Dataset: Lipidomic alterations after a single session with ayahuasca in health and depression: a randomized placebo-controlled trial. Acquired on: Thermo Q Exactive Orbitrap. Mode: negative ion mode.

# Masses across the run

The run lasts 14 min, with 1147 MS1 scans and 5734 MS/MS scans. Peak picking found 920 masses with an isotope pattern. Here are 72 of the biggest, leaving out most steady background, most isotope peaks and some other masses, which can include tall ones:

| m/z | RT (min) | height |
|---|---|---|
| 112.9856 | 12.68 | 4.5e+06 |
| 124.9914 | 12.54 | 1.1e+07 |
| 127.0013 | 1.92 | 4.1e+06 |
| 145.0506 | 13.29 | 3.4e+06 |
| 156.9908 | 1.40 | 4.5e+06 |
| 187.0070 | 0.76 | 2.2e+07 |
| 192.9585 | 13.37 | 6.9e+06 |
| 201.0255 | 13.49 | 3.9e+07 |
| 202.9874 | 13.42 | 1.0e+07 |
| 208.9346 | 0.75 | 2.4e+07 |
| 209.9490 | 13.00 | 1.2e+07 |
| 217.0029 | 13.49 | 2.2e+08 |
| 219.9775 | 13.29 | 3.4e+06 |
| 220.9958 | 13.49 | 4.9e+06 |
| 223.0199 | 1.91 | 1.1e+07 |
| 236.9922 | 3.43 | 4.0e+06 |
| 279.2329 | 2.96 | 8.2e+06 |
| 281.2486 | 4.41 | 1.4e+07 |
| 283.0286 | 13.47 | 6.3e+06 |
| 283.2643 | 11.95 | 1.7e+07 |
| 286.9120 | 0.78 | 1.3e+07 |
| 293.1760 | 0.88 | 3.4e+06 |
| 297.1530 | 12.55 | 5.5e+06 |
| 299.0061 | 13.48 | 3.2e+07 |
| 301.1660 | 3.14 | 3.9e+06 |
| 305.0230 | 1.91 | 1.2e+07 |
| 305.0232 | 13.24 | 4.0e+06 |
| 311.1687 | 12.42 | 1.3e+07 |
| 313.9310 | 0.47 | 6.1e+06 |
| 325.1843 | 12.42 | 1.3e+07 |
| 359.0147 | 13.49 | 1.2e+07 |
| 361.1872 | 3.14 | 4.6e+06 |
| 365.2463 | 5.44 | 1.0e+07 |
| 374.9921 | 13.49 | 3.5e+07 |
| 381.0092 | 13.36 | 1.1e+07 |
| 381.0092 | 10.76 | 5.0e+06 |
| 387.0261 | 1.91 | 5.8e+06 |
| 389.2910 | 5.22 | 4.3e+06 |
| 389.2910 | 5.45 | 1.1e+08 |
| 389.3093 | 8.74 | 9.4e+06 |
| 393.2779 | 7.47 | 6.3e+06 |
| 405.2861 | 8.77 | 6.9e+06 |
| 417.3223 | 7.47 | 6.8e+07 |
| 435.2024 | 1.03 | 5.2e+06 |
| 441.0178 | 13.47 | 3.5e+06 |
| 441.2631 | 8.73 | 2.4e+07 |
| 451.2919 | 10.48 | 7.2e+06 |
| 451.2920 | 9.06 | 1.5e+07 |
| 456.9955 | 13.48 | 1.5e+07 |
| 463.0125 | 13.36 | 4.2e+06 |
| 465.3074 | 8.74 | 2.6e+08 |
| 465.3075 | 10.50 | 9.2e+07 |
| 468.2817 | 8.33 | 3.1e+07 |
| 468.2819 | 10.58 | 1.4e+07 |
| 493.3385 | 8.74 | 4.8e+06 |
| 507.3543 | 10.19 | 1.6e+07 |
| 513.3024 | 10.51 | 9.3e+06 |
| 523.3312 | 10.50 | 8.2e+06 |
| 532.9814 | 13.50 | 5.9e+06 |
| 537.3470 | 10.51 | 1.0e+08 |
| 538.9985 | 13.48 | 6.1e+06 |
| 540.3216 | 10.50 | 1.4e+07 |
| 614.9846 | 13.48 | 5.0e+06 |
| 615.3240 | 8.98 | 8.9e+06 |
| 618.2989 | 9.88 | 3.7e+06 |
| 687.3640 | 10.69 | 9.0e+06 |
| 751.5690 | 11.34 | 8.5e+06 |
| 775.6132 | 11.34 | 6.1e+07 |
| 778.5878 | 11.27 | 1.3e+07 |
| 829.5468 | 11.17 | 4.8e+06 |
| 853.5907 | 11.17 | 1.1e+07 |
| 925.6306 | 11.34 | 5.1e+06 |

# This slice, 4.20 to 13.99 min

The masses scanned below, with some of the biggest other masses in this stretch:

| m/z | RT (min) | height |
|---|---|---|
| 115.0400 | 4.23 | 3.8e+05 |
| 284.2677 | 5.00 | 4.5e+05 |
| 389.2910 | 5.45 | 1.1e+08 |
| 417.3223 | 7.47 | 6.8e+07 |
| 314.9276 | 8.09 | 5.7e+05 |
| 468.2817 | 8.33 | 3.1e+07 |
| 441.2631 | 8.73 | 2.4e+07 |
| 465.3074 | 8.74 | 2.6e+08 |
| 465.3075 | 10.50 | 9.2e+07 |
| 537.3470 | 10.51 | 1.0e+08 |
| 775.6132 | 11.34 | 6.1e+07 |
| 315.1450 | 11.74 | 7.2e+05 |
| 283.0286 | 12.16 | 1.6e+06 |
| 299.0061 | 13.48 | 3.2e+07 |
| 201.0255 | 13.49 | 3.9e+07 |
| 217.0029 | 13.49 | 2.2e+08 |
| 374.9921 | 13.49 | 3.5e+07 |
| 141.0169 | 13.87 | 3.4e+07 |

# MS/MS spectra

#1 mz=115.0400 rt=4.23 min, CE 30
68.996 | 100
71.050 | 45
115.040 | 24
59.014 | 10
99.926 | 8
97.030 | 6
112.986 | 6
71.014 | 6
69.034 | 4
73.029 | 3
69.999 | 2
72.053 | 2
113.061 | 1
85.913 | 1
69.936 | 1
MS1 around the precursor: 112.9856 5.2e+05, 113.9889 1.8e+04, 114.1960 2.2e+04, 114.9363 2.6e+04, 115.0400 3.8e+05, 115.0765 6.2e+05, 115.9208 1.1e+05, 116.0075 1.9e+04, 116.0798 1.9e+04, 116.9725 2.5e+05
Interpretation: C5H7O3-; most likely C5H8O3 as [M-H]-. No structure assigned. The spectrum may be mixed.

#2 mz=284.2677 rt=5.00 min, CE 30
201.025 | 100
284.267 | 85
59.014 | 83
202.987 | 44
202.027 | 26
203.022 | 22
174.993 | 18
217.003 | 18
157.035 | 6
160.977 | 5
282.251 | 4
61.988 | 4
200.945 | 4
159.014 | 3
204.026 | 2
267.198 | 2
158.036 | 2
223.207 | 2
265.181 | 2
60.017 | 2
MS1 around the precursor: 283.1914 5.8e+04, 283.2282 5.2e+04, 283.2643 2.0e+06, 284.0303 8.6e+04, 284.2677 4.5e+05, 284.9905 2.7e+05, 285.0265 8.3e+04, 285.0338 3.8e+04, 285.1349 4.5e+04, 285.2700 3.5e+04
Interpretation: Composition C18H35O2-; not identified further. What was isolated is the M+1 isotope of that ion. The spectrum may be mixed.

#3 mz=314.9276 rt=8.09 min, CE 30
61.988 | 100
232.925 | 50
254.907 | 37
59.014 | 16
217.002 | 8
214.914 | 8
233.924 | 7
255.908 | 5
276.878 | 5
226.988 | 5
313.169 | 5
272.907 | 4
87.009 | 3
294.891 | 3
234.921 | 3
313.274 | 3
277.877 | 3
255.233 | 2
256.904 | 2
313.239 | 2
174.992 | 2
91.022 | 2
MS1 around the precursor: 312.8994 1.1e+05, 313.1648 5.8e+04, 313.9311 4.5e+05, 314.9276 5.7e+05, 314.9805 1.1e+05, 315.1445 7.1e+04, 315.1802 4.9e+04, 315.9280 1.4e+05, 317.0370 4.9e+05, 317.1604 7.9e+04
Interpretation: Reads as inorganic or metal-containing ion.

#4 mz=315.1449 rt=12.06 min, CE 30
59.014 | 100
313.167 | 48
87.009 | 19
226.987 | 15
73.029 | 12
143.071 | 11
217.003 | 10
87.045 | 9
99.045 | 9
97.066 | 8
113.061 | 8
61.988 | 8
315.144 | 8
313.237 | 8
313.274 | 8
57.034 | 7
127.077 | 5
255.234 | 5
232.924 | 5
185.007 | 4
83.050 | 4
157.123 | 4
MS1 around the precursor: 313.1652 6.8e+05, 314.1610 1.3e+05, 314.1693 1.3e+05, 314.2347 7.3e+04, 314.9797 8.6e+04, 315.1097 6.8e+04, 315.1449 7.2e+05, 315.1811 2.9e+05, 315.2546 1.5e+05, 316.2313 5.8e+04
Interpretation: Best ion formula, uncertain: C15H23O7-.
Peak assignments: m/z 315.144 precursor; m/z 143.071 C7H11O3- (C8H12O4 lost); m/z 127.077 C7H11O2- (C8H12O5 lost); m/z 113.061 C6H9O2-; m/z 99.045 C5H7O2-; m/z 97.066 C6H9O-; m/z 87.045 C4H7O2-; m/z 87.009 C3H3O3-; m/z 73.029 C3H5O2-; m/z 59.014 C2H3O2-; m/z 57.034 C3H5O-

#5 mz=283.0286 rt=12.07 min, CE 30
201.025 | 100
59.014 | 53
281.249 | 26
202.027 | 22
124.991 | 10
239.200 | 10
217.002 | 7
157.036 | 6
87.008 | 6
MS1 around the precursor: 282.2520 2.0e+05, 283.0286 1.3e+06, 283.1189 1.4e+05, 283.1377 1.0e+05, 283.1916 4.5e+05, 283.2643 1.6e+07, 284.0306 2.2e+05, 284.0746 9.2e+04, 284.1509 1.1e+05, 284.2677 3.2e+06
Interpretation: Small ions: 87.008 C3H3O3-, 59.014 C2H3O2-. No formula scored well. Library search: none. The spectrum may be mixed.

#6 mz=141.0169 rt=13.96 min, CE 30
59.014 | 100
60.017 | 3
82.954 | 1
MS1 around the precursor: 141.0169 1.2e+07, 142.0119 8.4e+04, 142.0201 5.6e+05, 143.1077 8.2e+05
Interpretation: Best ion formula, uncertain: C4H4F3O2-.
Possible structures for C4H5F3O2 [M-H]- (probability): CCOC(=O)C(F)(F)F, p=28%; something else, p=72%
Peak assignments: m/z 59.014 C2H3O2- (C2HF3 lost)

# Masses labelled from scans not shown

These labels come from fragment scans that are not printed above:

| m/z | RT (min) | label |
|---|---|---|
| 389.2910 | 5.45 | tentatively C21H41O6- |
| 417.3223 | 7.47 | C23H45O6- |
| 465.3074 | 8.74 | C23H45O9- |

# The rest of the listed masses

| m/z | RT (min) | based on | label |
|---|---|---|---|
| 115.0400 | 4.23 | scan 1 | probably C5H8O3 [M-H]- (the spectrum may be mixed) |
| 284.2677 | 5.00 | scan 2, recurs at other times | perhaps an isotope peak of C18H35O2- (perhaps background, or a peak's tail) |
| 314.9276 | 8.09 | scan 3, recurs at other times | probably an inorganic or metal-containing ion (perhaps background, or a peak's tail) |
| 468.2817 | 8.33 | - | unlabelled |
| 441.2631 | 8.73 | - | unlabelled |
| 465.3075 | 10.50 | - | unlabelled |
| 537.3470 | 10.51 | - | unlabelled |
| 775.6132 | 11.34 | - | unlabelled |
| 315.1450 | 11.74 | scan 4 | tentatively C15H23O7- |
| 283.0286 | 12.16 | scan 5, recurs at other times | unlabelled (perhaps background, or a peak's tail) |
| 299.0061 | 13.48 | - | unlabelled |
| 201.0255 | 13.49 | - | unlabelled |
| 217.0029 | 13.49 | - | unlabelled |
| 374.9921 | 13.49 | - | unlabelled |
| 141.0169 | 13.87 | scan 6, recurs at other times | tentatively C4H4F3O2- (perhaps background, or a peak's tail) |